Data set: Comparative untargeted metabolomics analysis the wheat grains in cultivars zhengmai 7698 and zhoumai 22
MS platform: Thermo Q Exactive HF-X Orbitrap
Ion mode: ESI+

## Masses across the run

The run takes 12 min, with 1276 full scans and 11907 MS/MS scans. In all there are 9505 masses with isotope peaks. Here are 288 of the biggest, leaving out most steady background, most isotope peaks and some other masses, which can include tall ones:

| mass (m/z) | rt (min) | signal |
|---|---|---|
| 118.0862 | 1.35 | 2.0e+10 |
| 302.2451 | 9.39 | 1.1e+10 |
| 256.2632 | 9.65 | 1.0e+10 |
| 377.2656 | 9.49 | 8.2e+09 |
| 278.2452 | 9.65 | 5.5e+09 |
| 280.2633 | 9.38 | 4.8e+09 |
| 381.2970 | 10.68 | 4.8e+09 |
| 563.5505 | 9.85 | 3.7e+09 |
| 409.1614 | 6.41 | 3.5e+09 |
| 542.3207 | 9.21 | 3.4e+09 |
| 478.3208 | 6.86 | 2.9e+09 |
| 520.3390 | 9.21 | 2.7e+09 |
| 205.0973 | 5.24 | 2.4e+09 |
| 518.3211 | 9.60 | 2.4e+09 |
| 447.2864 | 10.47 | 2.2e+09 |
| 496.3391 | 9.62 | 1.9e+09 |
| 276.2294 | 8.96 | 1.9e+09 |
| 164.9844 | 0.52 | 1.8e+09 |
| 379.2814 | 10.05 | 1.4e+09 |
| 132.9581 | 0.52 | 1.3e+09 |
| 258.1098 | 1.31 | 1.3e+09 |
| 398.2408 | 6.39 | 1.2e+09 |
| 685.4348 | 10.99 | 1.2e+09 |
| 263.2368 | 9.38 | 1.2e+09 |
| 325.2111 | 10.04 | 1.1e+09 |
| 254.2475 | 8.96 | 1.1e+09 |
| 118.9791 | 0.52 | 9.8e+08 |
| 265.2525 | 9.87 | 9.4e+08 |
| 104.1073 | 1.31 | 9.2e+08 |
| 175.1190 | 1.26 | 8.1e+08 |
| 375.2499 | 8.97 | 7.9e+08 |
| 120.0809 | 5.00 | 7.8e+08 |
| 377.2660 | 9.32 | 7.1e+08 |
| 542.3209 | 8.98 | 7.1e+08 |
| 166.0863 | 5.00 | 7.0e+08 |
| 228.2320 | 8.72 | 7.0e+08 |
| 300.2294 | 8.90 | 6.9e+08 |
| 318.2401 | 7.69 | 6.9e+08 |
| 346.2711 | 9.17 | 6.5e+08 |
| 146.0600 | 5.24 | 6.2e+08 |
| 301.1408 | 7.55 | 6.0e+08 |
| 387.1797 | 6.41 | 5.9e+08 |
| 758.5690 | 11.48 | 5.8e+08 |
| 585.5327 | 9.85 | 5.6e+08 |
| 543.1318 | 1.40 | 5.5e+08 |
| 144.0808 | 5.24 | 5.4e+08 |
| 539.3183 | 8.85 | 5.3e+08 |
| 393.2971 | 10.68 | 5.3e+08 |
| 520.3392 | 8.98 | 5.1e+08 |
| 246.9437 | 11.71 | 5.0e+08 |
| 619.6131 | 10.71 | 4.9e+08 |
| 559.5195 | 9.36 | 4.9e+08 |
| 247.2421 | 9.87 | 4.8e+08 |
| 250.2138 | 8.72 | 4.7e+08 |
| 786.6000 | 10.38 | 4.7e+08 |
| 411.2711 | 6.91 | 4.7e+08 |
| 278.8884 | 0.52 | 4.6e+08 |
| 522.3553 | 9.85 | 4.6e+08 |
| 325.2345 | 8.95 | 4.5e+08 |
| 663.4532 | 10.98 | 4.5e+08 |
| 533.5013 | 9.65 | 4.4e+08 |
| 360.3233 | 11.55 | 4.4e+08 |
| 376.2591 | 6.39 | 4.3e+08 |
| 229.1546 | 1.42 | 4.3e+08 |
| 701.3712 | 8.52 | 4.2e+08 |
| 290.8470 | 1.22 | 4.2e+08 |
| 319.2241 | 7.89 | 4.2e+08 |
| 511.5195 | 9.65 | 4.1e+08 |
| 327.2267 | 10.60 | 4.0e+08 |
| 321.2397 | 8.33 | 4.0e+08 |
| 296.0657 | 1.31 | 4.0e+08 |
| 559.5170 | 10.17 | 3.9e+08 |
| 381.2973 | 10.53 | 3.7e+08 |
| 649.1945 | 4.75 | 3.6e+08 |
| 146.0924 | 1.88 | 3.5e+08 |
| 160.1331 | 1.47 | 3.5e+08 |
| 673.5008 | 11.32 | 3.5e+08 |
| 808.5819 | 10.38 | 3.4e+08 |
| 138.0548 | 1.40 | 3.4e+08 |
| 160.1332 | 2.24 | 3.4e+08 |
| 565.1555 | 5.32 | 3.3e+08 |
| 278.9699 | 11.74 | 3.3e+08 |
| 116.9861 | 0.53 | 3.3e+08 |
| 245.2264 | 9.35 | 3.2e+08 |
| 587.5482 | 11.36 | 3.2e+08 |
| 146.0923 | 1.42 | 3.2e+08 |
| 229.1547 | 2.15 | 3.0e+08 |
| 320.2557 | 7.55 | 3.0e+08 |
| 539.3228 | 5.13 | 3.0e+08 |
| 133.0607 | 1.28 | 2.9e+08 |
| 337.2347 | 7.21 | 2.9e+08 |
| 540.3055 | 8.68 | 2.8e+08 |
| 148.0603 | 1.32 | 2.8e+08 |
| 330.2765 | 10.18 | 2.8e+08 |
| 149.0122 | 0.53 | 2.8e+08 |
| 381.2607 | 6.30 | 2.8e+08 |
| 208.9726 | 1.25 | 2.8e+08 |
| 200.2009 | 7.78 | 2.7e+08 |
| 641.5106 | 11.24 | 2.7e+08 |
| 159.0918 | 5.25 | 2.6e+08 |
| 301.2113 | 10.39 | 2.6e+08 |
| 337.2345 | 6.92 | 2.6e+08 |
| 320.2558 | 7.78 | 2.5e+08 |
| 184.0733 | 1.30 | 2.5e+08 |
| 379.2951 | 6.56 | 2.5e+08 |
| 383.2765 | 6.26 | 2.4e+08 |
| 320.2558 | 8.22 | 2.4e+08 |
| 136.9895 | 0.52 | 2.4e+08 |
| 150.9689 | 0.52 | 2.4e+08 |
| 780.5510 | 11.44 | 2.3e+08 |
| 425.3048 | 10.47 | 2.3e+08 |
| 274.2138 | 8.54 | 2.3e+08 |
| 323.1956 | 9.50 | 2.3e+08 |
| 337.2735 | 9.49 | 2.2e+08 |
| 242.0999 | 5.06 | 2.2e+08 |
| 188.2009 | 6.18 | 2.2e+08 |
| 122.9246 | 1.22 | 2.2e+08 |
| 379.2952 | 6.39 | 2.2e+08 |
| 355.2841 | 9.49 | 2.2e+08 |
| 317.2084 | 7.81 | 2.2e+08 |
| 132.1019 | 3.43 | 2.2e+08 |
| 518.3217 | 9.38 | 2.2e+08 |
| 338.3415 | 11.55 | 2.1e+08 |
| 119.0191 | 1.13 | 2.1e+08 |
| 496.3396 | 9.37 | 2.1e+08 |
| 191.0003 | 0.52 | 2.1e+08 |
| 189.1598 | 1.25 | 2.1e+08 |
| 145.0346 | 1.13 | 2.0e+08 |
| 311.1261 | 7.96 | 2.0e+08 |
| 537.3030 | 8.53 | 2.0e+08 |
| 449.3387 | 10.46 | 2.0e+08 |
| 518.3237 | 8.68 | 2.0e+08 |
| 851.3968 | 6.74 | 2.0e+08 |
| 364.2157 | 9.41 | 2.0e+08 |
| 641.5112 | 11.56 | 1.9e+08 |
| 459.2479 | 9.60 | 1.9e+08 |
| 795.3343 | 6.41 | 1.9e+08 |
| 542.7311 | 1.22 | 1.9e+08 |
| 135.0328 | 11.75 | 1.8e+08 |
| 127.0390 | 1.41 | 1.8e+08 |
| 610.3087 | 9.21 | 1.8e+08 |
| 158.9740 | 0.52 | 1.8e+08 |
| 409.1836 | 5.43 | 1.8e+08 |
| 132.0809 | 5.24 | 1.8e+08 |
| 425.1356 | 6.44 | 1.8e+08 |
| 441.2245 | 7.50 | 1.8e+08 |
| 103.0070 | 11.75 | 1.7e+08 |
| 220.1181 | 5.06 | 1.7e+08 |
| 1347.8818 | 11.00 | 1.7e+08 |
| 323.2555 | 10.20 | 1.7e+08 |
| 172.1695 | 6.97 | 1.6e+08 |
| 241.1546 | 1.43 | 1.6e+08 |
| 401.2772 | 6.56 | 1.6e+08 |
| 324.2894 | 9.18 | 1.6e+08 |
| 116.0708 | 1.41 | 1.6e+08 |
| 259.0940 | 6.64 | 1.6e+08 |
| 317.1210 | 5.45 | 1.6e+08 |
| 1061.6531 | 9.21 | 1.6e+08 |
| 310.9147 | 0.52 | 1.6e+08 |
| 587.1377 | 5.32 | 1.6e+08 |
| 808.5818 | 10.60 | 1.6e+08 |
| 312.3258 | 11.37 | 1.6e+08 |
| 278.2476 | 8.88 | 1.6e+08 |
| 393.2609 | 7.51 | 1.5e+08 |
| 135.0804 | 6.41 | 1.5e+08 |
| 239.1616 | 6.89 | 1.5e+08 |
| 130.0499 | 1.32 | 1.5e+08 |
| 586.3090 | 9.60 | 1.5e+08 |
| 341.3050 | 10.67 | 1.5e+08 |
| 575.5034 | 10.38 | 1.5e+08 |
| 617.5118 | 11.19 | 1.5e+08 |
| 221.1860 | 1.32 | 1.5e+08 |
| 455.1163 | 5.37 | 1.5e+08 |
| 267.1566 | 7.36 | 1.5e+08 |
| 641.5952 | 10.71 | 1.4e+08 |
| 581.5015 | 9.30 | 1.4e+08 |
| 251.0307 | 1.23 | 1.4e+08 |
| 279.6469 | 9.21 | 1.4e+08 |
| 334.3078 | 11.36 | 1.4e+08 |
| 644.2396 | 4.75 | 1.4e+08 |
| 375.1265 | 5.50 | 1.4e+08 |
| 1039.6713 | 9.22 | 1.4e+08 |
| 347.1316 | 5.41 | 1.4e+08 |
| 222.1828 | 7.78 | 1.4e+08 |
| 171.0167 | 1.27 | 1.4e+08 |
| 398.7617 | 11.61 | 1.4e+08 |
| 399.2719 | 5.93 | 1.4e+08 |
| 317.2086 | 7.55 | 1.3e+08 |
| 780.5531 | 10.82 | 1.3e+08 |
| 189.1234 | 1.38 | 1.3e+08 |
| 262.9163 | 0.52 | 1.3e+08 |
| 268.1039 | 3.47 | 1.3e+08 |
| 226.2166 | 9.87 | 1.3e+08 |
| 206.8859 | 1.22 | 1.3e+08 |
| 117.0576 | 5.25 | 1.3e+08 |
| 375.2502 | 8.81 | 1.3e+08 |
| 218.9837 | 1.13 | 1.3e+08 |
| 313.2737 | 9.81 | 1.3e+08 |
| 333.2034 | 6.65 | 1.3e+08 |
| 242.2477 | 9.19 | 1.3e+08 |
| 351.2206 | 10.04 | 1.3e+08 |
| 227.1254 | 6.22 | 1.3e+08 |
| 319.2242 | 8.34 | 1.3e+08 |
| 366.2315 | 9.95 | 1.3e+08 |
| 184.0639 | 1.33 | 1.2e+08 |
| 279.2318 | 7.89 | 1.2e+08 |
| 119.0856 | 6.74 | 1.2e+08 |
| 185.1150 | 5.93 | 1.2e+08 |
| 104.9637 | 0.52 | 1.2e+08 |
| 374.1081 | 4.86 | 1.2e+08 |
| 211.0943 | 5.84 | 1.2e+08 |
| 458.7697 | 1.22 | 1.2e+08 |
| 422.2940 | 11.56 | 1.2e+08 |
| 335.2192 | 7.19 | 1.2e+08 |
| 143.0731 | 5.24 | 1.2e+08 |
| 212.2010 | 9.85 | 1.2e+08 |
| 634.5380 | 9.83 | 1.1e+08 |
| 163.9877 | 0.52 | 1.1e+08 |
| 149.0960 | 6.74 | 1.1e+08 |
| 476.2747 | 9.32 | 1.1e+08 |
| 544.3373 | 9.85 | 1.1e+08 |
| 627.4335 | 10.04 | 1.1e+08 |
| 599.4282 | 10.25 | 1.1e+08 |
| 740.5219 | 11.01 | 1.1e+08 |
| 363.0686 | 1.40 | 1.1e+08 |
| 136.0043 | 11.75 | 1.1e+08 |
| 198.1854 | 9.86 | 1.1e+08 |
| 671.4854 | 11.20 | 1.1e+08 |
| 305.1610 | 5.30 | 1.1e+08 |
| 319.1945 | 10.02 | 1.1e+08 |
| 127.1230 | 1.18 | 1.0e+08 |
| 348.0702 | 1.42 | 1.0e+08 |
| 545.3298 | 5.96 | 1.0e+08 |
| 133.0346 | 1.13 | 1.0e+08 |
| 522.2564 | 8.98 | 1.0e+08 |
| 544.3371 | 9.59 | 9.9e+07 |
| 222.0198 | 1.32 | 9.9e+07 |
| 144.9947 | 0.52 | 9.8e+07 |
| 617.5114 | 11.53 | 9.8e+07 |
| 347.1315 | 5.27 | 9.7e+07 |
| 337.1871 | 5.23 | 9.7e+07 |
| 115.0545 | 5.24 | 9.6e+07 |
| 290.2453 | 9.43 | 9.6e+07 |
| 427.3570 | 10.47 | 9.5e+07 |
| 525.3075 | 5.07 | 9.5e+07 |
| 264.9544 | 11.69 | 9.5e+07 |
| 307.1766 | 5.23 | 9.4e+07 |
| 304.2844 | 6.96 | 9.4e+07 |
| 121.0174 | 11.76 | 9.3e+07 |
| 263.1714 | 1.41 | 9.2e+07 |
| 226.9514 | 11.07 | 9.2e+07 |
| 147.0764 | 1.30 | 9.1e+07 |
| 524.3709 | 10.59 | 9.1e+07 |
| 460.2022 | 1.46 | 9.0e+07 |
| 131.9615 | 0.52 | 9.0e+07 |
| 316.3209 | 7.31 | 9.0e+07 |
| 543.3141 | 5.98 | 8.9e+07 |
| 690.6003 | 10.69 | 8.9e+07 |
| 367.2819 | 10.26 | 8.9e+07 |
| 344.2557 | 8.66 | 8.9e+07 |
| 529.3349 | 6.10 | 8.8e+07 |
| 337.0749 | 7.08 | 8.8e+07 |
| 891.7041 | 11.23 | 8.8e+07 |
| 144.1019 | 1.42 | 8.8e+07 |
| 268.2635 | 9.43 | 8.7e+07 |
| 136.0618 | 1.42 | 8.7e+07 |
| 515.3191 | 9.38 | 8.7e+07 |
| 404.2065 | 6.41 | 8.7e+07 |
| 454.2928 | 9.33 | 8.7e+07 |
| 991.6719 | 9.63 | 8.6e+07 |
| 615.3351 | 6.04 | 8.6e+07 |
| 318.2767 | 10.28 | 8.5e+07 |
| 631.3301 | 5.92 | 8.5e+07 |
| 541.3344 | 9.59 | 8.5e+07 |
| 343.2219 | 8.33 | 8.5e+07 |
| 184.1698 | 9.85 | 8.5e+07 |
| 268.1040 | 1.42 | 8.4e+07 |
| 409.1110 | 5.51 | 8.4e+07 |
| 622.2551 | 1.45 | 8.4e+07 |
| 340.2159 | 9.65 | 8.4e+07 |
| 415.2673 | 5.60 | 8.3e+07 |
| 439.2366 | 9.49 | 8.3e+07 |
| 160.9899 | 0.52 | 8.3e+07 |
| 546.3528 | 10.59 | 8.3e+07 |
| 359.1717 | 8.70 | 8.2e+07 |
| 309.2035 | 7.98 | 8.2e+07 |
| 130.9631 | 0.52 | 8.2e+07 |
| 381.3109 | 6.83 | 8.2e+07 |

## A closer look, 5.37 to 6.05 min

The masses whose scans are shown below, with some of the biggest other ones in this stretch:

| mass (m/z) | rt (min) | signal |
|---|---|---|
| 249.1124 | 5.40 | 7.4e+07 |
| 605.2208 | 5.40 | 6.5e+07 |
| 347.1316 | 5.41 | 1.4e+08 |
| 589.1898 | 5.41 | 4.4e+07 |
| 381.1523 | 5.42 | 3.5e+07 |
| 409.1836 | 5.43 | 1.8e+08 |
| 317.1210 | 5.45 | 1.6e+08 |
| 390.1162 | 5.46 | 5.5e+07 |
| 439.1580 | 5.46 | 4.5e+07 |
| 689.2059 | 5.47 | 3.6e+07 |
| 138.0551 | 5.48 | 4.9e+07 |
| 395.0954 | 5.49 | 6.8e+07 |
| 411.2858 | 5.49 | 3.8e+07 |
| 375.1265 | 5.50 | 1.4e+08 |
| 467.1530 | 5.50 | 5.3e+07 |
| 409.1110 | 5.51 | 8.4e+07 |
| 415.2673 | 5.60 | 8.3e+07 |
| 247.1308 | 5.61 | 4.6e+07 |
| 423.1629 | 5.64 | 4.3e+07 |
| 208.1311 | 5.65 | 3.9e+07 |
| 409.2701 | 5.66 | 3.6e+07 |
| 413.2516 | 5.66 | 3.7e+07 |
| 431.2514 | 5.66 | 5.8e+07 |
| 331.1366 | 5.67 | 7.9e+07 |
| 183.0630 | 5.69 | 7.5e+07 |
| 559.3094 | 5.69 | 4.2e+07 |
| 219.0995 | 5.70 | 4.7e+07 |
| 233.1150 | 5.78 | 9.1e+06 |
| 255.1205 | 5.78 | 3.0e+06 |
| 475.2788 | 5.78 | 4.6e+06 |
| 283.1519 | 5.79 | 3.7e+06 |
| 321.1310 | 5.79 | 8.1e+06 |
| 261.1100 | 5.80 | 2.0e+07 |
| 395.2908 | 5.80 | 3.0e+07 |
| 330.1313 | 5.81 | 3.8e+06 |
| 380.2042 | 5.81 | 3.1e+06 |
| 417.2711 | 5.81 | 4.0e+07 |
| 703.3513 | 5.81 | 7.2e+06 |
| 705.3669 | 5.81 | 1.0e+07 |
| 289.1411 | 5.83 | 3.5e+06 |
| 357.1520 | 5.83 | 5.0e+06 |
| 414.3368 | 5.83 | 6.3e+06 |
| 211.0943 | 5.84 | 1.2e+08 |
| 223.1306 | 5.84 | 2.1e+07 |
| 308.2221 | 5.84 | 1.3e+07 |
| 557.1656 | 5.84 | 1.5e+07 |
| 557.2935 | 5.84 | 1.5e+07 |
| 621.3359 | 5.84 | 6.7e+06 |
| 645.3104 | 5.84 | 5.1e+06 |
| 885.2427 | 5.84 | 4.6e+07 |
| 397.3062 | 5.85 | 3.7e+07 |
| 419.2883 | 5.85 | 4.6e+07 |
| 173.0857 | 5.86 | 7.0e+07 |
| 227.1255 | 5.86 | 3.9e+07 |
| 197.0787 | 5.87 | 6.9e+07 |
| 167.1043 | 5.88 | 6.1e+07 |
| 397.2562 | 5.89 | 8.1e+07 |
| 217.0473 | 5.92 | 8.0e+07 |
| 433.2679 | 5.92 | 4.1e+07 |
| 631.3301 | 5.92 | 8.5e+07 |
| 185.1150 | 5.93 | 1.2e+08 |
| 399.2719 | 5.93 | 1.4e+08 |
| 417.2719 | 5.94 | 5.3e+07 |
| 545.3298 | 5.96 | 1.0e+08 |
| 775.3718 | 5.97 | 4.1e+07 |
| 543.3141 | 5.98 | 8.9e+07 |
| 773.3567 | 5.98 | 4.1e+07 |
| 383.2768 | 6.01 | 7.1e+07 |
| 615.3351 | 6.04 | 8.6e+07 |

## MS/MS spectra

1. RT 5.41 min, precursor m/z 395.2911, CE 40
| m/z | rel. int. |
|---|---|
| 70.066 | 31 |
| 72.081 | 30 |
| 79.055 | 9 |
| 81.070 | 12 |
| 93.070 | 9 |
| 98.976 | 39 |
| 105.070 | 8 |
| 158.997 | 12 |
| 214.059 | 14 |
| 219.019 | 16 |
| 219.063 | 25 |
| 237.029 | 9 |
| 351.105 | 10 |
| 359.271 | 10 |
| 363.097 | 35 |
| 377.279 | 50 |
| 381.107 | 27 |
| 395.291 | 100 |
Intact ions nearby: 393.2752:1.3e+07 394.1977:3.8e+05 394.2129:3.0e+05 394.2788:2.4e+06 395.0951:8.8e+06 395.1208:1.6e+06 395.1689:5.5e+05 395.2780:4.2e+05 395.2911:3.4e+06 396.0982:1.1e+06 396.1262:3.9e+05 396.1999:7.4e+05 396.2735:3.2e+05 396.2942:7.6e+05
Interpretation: Tentative composition C22H39N2O4+. The spectrum may be mixed.

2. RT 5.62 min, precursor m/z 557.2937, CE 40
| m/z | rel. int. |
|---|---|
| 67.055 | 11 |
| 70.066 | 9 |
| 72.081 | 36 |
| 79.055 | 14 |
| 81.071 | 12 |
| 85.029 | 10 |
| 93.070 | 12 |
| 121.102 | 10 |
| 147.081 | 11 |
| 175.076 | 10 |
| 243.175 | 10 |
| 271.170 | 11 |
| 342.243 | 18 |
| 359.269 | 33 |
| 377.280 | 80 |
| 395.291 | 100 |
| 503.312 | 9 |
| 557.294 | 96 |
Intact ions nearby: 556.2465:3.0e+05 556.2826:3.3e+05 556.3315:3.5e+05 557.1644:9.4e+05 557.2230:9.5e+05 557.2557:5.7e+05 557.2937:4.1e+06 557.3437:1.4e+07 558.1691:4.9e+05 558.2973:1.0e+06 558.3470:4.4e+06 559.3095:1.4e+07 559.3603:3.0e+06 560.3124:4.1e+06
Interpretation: The ion is C26H46NaO11+. This scan alone may not settle the call. The spectrum may be mixed.

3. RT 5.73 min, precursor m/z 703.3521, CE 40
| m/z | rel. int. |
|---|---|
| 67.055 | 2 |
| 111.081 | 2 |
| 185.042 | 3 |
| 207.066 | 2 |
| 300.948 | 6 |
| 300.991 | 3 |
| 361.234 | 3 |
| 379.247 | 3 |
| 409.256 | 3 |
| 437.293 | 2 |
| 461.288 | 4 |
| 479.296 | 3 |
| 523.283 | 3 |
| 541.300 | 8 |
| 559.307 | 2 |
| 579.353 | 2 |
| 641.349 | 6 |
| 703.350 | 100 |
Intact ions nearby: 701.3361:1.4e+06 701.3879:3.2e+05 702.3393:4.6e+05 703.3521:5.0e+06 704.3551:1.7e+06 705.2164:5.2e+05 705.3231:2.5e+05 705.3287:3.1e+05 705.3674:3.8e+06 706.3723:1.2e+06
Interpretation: Losses from the precursor: C6H10O5 to 541.300, C12H20O10 to 379.247. Low-mass fragments fit 111.081 C7H11O+.

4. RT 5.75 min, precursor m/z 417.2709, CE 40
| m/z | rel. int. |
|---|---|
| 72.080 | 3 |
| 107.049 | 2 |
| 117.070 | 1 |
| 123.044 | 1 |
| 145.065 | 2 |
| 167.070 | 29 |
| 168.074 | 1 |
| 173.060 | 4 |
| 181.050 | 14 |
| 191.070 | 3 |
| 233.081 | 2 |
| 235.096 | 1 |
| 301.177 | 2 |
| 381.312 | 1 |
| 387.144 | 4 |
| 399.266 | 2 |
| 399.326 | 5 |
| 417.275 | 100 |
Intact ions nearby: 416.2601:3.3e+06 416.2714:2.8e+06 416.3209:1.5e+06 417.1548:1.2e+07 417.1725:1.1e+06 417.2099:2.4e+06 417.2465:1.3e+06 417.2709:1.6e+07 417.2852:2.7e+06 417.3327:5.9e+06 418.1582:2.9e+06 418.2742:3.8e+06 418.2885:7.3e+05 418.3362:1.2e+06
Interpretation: Tentative composition C22H38N2NaO4+. Another ion of the same compound would help confirm this. Confidence 0.71. The spectrum may be mixed.
Peak formulas, by exact mass:
72.080 C4H10N+
107.049 C7H7O+
117.070 C9H9+
145.065 C10H9O+
167.070 C9H11O3+
173.060 C11H9O2+
181.050 C9H9O4+
191.070 C11H11O3+
417.275 precursor

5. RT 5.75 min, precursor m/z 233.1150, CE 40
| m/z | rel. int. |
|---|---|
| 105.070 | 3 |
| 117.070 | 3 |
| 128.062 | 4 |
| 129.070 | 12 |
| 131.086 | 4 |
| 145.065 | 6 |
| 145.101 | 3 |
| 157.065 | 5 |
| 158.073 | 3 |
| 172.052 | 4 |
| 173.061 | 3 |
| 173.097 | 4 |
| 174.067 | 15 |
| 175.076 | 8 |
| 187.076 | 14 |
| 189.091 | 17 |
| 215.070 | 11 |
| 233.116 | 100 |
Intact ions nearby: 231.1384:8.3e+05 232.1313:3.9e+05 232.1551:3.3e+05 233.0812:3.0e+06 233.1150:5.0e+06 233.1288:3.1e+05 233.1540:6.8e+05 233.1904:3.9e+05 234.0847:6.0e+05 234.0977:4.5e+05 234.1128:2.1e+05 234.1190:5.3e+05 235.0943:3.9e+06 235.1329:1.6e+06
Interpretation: Low-mass fragments fit 145.101 C11H13+, 105.070 C8H9+.

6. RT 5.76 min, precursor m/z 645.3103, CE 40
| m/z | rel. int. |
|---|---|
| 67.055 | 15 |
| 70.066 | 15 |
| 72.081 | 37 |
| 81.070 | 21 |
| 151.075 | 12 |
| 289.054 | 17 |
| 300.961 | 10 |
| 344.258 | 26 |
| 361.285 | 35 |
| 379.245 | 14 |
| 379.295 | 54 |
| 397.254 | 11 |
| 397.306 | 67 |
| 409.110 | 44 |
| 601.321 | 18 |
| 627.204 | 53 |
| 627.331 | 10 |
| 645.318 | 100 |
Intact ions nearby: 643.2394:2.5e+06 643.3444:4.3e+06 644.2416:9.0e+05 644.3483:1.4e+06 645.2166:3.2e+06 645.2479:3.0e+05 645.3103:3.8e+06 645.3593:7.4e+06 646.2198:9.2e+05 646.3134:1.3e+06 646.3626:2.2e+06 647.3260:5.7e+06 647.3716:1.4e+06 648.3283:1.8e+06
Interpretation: Low-mass fragments fit 81.070 C6H9+, 72.081 C4H10N+, 70.066 C4H8N+, 67.055 C5H7+. The spectrum may be mixed.

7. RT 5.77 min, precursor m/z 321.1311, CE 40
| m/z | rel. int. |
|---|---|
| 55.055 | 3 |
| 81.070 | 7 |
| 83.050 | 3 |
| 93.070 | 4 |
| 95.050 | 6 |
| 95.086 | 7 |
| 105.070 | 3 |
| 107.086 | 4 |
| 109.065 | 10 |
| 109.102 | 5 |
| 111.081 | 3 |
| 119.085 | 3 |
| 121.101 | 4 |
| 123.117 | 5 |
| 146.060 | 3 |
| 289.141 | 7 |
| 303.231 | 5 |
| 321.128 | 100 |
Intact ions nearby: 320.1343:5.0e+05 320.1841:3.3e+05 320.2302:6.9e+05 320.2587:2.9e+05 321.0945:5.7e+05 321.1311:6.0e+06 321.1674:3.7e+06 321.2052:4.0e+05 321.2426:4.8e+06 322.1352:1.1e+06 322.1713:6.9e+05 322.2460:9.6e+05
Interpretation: Low-mass fragments fit 123.117 C9H15+, 121.101 C9H13+, 119.085 C9H11+, 111.081 C7H11O+, 109.102 C8H13+, 109.065 C7H9O+, 107.086 C8H11+, 105.070 C8H9+, 95.086 C7H11+, 95.050 C6H7O+, 93.070 C7H9+, 83.050 C5H7O+, 81.070 C6H9+, 55.055 C4H7+. Tentative formulas, best first: C18H19F2O3+ 0.44. The spectrum may be mixed.

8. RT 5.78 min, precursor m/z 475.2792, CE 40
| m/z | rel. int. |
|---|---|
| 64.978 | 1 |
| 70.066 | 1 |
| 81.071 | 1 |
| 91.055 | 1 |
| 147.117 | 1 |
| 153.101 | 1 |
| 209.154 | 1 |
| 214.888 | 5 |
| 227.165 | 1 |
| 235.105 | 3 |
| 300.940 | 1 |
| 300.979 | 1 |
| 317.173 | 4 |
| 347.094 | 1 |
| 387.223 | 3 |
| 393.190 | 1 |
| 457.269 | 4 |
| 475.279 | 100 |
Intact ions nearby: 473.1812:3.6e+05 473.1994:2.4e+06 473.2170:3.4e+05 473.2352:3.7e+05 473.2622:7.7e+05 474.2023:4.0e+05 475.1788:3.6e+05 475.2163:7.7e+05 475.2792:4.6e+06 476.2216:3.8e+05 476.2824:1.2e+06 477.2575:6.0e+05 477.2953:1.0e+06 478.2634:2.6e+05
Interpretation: Losses from the precursor: H2O to 457.269. Low-mass fragments fit 147.117 C11H15+, 91.055 C7H7+, 81.071 C6H9+, 70.066 C4H8N+.

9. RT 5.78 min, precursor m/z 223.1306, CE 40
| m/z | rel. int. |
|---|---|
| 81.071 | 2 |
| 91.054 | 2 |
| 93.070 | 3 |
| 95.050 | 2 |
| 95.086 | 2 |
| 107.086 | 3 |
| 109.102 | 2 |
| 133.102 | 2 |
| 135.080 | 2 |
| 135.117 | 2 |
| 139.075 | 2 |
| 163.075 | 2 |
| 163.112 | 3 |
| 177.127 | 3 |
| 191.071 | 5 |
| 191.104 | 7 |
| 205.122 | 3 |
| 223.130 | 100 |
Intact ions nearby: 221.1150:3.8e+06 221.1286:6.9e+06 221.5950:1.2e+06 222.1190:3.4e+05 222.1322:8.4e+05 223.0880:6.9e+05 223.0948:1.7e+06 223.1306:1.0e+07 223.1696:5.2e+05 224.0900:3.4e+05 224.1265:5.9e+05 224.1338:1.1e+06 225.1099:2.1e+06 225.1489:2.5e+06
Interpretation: Likely formula C11H20O3 ([M+Na]+, ion C11H20NaO3+). Confidence 0.87.
Peak formulas, by exact mass:
81.071 C6H9+
91.054 C7H7+
93.070 C7H9+
95.050 C6H7O+
95.086 C7H11+
107.086 C8H11+
109.102 C8H13+
133.102 C10H13+
135.080 C9H11O+
135.117 C10H15+
139.075 C8H11O2+
163.112 C11H15O+
191.104 C10H16NaO2+
223.130 precursor

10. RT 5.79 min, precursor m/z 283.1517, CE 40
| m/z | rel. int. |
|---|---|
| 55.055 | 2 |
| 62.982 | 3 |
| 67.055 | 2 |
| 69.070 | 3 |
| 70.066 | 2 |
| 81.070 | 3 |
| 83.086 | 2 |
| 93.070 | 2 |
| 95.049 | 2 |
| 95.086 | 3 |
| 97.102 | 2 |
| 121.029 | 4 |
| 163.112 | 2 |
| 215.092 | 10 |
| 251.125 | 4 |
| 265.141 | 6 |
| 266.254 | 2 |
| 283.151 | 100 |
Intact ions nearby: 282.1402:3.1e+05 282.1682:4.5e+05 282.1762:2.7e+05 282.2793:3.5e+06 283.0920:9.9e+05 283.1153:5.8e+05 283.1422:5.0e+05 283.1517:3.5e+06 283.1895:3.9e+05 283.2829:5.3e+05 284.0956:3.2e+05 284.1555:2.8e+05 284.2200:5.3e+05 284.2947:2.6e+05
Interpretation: Low-mass fragments fit 97.102 C7H13+, 95.086 C7H11+, 93.070 C7H9+, 83.086 C6H11+, 81.070 C6H9+, 70.066 C4H8N+, 69.070 C5H9+, 67.055 C5H7+, 55.055 C4H7+. Tentative formulas, best first: C11H27N2O2S2+ 0.13.

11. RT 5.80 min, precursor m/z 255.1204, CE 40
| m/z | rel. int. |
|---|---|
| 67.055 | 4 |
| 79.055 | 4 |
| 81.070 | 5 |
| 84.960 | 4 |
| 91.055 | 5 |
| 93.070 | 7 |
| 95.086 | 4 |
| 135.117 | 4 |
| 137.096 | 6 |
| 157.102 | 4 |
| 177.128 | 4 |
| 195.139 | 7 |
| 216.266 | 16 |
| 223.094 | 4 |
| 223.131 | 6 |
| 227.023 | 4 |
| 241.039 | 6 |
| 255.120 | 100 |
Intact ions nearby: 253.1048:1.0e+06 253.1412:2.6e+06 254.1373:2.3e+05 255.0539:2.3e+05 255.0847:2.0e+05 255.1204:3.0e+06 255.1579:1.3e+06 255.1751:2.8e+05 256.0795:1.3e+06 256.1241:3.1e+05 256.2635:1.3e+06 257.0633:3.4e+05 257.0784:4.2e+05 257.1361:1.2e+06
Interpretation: The ion is C11H20NaO5+. Another ion of the same compound would help confirm this.

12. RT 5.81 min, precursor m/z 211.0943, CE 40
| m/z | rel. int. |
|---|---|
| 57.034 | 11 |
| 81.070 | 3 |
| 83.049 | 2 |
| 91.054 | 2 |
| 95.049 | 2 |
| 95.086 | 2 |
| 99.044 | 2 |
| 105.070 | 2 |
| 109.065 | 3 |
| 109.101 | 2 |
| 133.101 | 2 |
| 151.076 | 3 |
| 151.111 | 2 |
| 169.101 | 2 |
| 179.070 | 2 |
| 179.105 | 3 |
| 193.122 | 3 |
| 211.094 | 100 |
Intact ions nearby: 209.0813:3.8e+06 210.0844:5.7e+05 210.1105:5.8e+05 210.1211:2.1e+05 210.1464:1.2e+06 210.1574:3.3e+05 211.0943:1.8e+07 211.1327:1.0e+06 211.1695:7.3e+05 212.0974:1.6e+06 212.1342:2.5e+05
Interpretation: Low-mass fragments fit 109.101 C8H13+, 95.086 C7H11+, 83.049 C5H7O+, 81.070 C6H9+, 57.034 C3H5O+.

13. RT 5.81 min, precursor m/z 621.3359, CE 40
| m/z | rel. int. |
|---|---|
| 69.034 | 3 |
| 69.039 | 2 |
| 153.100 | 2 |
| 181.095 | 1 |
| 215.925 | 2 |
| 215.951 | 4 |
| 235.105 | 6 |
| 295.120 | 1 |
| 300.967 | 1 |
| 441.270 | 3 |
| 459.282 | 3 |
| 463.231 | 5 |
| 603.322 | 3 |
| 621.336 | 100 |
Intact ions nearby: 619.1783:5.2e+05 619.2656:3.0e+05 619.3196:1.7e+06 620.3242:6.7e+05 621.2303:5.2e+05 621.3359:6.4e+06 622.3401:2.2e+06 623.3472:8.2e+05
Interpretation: C30H50N2NaO10+ fits the precursor's mass; [M+Na]+ of C30H50N2O10. Structure not assigned.
Peak formulas, by exact mass:
69.034 C4H5O+
153.100 C6H14N2NaO+
181.095 C7H14N2NaO2+
235.105 C10H16N2NaO3+
441.270 C20H41O10+
621.336 precursor

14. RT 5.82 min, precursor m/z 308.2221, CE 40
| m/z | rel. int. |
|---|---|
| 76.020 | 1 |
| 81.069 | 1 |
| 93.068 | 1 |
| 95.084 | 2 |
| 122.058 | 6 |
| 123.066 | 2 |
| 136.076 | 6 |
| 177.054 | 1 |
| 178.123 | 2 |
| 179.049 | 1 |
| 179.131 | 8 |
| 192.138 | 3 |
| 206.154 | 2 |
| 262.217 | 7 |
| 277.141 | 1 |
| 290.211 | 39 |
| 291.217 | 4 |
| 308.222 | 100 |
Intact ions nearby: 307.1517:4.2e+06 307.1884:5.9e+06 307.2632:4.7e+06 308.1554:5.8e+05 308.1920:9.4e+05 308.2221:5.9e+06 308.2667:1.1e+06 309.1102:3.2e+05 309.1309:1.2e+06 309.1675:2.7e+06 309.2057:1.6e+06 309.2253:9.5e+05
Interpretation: Likely formula C18H29NO3 ([M+H]+, ion C18H30NO3+). Confidence 0.97.
Peak formulas, by exact mass:
136.076 C8H10NO+
178.123 C11H16NO+
179.131 C11H17NO+•
192.138 C12H18NO+
262.217 C17H28NO+
290.211 C18H28NO2+
308.222 precursor

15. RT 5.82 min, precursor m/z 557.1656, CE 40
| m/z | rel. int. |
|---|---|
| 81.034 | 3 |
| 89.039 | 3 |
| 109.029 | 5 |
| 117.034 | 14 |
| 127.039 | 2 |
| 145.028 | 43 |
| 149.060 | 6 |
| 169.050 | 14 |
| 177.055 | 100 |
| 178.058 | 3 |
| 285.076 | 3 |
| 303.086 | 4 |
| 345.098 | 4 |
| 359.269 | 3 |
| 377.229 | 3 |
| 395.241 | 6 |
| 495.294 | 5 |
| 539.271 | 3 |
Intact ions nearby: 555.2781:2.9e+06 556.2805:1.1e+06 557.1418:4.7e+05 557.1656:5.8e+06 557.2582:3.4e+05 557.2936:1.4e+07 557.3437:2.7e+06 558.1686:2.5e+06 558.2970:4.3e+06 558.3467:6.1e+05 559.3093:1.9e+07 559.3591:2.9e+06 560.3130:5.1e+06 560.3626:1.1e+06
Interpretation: The ion is C28H29O12+. Confidence 0.91.
Peak formulas, by exact mass:
109.029 C6H5O2+
117.034 C8H5O+
145.028 C9H5O2+
149.060 C9H9O2+
169.050 C8H9O4+
177.055 C10H9O3+
303.086 C16H15O6+

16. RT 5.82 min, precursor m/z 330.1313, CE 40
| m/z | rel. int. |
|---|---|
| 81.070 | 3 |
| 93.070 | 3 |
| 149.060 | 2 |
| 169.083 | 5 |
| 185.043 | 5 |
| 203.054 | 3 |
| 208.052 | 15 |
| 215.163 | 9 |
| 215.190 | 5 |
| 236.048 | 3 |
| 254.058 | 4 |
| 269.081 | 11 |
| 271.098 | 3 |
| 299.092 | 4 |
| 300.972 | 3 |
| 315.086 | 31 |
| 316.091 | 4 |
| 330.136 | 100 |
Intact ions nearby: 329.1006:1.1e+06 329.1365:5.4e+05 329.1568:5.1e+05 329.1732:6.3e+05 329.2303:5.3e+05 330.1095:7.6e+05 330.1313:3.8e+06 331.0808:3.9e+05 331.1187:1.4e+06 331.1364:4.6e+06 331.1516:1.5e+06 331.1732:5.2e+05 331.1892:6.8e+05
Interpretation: Low-mass fragments fit 93.070 C7H9+, 81.070 C6H9+.

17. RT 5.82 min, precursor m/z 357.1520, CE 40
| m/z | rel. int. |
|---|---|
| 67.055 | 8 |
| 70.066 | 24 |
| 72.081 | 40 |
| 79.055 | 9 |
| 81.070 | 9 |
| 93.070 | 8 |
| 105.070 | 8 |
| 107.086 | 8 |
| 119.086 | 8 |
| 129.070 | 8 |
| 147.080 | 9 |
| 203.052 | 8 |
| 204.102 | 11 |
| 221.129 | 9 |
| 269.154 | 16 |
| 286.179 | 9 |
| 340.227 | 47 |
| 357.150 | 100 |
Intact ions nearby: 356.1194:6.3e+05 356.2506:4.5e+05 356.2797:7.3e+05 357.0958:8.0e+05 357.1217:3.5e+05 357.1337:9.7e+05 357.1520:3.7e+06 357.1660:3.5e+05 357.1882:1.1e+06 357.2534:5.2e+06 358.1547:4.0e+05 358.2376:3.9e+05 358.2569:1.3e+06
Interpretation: Low-mass fragments fit 129.070 C10H9+, 119.086 C9H11+, 107.086 C8H11+, 105.070 C8H9+, 93.070 C7H9+, 81.070 C6H9+, 79.055 C6H7+, 72.081 C4H10N+, 70.066 C4H8N+, 67.055 C5H7+. The spectrum may be mixed.

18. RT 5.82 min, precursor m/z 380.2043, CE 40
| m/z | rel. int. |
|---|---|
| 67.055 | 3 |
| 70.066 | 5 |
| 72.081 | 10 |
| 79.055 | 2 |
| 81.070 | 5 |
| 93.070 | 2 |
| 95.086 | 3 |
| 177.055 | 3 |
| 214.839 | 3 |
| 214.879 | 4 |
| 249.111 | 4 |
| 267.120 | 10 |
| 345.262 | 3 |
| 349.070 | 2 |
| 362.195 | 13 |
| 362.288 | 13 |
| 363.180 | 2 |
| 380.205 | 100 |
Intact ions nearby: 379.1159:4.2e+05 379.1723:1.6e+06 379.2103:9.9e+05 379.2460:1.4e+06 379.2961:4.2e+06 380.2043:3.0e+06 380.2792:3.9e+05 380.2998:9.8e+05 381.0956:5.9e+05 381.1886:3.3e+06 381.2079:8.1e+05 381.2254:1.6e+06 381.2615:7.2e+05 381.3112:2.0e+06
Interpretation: Likely formula C18H31NO6 ([M+Na]+, ion C18H31NNaO6+). Confidence 0.88.
Peak formulas, by exact mass:
67.055 C5H7+
70.066 C4H8N+
72.081 C4H10N+
79.055 C6H7+
81.070 C6H9+
93.070 C7H9+
95.086 C7H11+
177.055 C10H9O3+
249.111 C12H18NaO4+
267.120 C12H20NaO5+
362.195 C18H29NNaO5+
363.180 C18H28NaO6+
380.205 precursor

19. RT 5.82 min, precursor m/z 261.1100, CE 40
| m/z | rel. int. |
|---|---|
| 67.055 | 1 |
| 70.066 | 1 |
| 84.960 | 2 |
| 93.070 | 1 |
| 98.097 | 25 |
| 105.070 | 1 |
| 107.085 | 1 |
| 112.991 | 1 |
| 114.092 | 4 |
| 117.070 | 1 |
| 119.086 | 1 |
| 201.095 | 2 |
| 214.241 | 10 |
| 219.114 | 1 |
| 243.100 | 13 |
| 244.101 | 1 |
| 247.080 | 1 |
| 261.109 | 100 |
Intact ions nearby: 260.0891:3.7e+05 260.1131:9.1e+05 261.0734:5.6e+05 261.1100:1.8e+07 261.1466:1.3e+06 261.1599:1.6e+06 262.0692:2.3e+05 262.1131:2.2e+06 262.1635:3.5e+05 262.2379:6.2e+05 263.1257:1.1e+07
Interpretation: The ion is C13H18NaO4+. Another ion of the same compound would help confirm this.

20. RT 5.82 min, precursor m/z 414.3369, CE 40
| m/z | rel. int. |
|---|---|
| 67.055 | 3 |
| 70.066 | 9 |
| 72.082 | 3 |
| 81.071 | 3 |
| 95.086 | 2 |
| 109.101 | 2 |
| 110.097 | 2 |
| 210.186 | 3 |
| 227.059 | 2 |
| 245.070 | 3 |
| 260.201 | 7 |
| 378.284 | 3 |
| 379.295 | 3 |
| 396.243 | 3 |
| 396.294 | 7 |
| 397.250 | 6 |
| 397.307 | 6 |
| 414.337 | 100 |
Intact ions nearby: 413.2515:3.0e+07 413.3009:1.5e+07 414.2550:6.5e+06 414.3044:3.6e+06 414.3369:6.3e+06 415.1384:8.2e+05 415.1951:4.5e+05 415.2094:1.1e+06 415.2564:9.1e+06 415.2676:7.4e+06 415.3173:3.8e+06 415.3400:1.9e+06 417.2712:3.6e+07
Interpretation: Tentative composition C27H44NO2+. Confidence 0.86. The spectrum may be mixed.
Peak formulas, by exact mass:
67.055 C5H7+
70.066 C4H8N+
72.082 C4H10N+
81.071 C6H9+
95.086 C7H11+
109.101 C8H13+
110.097 C7H12N+
210.186 C13H24NO+
260.201 C17H26NO+
414.337 precursor

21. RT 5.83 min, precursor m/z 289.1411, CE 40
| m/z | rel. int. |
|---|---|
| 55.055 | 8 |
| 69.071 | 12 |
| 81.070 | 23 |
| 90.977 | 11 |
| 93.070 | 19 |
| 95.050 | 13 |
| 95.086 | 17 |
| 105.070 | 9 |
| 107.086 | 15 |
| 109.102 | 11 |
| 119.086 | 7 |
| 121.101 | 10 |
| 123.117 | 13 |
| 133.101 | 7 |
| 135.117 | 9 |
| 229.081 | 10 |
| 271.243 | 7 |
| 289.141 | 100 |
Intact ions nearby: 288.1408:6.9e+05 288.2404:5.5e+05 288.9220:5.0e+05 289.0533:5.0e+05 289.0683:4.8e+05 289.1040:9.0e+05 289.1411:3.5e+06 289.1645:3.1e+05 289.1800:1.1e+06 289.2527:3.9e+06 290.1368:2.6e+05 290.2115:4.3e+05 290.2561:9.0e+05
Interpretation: Likely formula C15H22O4 ([M+Na]+, ion C15H22NaO4+). Confidence 0.98.
Peak formulas, by exact mass:
55.055 C4H7+
69.071 C5H9+
81.070 C6H9+
93.070 C7H9+
95.050 C6H7O+
95.086 C7H11+
105.070 C8H9+
107.086 C8H11+
109.102 C8H13+
119.086 C9H11+
121.101 C9H13+
123.117 C9H15+
133.101 C10H13+
135.117 C10H15+
289.141 precursor

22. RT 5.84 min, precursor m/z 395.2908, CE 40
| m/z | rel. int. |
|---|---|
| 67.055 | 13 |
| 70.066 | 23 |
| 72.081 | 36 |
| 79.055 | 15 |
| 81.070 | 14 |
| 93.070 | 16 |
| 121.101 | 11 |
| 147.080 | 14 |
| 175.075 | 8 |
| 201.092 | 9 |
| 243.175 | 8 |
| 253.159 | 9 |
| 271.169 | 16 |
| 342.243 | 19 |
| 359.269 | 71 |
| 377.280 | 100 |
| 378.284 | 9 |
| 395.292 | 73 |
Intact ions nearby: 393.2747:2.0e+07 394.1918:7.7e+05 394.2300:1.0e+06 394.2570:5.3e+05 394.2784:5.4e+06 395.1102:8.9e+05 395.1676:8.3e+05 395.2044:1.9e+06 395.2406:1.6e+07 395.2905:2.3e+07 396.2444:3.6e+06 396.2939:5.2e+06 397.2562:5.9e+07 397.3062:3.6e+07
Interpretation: The ion is C22H39N2O4+. Confidence 0.97.
Peak formulas, by exact mass:
67.055 C5H7+
70.066 C4H8N+
72.081 C4H10N+
79.055 C6H7+
81.070 C6H9+
93.070 C7H9+
121.101 C9H13+
147.080 C10H11O+
175.075 C11H11O2+
201.092 C13H13O2+
342.243 C22H32NO2+
359.269 C22H35N2O2+
377.280 C22H37N2O3+
395.292 precursor

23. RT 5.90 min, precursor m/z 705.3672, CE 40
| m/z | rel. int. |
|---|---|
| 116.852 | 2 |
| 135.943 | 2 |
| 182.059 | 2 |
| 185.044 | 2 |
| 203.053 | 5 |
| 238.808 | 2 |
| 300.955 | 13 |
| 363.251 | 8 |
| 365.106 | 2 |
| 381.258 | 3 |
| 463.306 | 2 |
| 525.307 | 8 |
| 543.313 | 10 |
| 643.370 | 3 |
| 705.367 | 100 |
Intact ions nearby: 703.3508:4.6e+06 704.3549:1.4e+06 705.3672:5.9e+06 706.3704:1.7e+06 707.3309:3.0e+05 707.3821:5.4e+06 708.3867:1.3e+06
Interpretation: Tentative composition C32H58NaO15+. Confidence 0.61.
Peak formulas, by exact mass:
185.044 C8H9O5+
203.053 C6H12NaO6+
363.251 C20H36NaO4+
365.106 C12H22NaO11+
463.306 C25H44NaO6+
525.307 C26H46NaO9+
543.313 C26H48NaO10+
643.370 C31H56NaO12+
705.367 precursor

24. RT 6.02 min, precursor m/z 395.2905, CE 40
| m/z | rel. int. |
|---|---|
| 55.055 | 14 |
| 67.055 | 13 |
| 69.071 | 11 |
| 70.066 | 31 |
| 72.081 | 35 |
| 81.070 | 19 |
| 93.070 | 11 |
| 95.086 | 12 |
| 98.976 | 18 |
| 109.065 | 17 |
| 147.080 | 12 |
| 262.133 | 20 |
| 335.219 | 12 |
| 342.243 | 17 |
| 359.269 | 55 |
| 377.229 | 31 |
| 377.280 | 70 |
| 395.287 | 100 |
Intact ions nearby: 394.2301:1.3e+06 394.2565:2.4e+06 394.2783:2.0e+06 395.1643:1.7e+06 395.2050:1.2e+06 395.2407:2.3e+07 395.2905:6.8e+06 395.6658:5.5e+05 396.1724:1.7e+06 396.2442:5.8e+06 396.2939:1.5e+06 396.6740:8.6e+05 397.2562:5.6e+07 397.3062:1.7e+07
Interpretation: Likely formula C22H38N2O4 ([M+H]+, ion C22H39N2O4+). Confidence 0.73. The spectrum may be mixed.
Peak formulas, by exact mass:
55.055 C4H7+
67.055 C5H7+
69.071 C5H9+
70.066 C4H8N+
72.081 C4H10N+
81.070 C6H9+
93.070 C7H9+
95.086 C7H11+
109.065 C7H9O+
147.080 C10H11O+
342.243 C22H32NO2+
359.269 C22H35N2O2+
377.280 C22H37N2O3+
395.287 precursor

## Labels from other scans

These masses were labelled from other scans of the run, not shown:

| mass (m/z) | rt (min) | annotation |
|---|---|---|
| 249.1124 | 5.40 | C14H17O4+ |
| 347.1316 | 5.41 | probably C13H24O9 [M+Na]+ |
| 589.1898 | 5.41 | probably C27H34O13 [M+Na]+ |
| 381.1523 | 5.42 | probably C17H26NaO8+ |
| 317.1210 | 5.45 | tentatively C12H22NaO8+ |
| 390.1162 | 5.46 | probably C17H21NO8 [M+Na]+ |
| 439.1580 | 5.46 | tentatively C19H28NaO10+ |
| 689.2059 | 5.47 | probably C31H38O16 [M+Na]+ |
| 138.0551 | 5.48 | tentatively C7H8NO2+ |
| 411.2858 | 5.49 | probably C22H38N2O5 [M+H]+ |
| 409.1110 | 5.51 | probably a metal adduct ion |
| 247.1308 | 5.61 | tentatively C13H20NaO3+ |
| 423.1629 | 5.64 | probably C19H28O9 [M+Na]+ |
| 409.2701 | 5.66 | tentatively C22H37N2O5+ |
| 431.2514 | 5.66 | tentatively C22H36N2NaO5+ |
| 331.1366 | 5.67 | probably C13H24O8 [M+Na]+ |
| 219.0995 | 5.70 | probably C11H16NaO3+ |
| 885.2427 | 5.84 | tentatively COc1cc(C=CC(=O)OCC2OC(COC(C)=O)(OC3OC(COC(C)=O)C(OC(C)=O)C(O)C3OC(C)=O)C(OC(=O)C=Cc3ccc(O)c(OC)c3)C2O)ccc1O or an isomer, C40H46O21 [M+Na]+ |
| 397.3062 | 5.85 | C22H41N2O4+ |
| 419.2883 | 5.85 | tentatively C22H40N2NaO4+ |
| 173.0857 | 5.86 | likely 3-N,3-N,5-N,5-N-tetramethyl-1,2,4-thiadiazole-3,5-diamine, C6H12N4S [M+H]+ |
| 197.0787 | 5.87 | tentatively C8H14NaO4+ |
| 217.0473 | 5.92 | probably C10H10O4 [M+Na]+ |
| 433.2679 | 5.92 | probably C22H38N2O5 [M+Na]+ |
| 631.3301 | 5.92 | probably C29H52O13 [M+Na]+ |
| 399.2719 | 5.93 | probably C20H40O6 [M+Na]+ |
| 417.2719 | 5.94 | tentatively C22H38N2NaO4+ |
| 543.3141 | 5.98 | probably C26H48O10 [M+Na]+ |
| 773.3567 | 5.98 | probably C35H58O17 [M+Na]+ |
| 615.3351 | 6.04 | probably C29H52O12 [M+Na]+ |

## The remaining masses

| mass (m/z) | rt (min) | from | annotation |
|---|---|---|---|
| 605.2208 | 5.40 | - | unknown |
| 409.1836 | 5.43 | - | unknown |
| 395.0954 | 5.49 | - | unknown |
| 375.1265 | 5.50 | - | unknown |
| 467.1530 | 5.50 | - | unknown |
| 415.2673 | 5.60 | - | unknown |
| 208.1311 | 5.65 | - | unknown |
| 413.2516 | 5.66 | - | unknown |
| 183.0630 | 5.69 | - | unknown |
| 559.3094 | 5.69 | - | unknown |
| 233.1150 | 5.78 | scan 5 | unknown |
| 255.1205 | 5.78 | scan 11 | probably C11H20NaO5+ |
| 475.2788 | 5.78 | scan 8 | unknown |
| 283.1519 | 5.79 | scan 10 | unknown |
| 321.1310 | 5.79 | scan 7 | unknown |
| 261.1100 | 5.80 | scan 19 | probably C13H18NaO4+ |
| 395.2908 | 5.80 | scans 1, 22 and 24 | probably C22H38N2O4 [M+H]+ (the spectrum may be mixed) |
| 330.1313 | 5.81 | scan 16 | unknown |
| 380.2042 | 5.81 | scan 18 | probably C18H31NO6 [M+Na]+ |
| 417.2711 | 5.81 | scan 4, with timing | probably [M+Na]+ of the molecule that gives 395.2908 (C22H38N2O4) |
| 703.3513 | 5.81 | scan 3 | unknown |
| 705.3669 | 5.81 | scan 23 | tentatively C32H58NaO15+ |
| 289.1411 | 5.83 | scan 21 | probably C15H22O4 [M+Na]+ |
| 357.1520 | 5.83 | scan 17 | unknown |
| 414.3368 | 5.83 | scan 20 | tentatively C27H44NO2+ (the spectrum may be mixed) |
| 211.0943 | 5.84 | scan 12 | unknown |
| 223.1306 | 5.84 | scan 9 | probably C11H20O3 [M+Na]+ |
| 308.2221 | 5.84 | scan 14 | probably C18H29NO3 [M+H]+ |
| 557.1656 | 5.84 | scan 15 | C28H29O12+ |
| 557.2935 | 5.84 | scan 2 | probably C26H46NaO11+ (the spectrum may be mixed) |
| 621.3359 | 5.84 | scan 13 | probably C30H50N2O10 [M+Na]+ |
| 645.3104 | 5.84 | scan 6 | unknown |
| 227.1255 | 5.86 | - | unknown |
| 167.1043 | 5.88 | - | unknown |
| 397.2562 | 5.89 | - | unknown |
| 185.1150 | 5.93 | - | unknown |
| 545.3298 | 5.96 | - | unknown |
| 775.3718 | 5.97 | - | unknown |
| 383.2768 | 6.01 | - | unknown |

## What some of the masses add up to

- At 5.80 min, 2 masses probably come from one molecule, C22H38N2O4: 395.2908 [M+H]+ and 417.2711 [M+Na]+.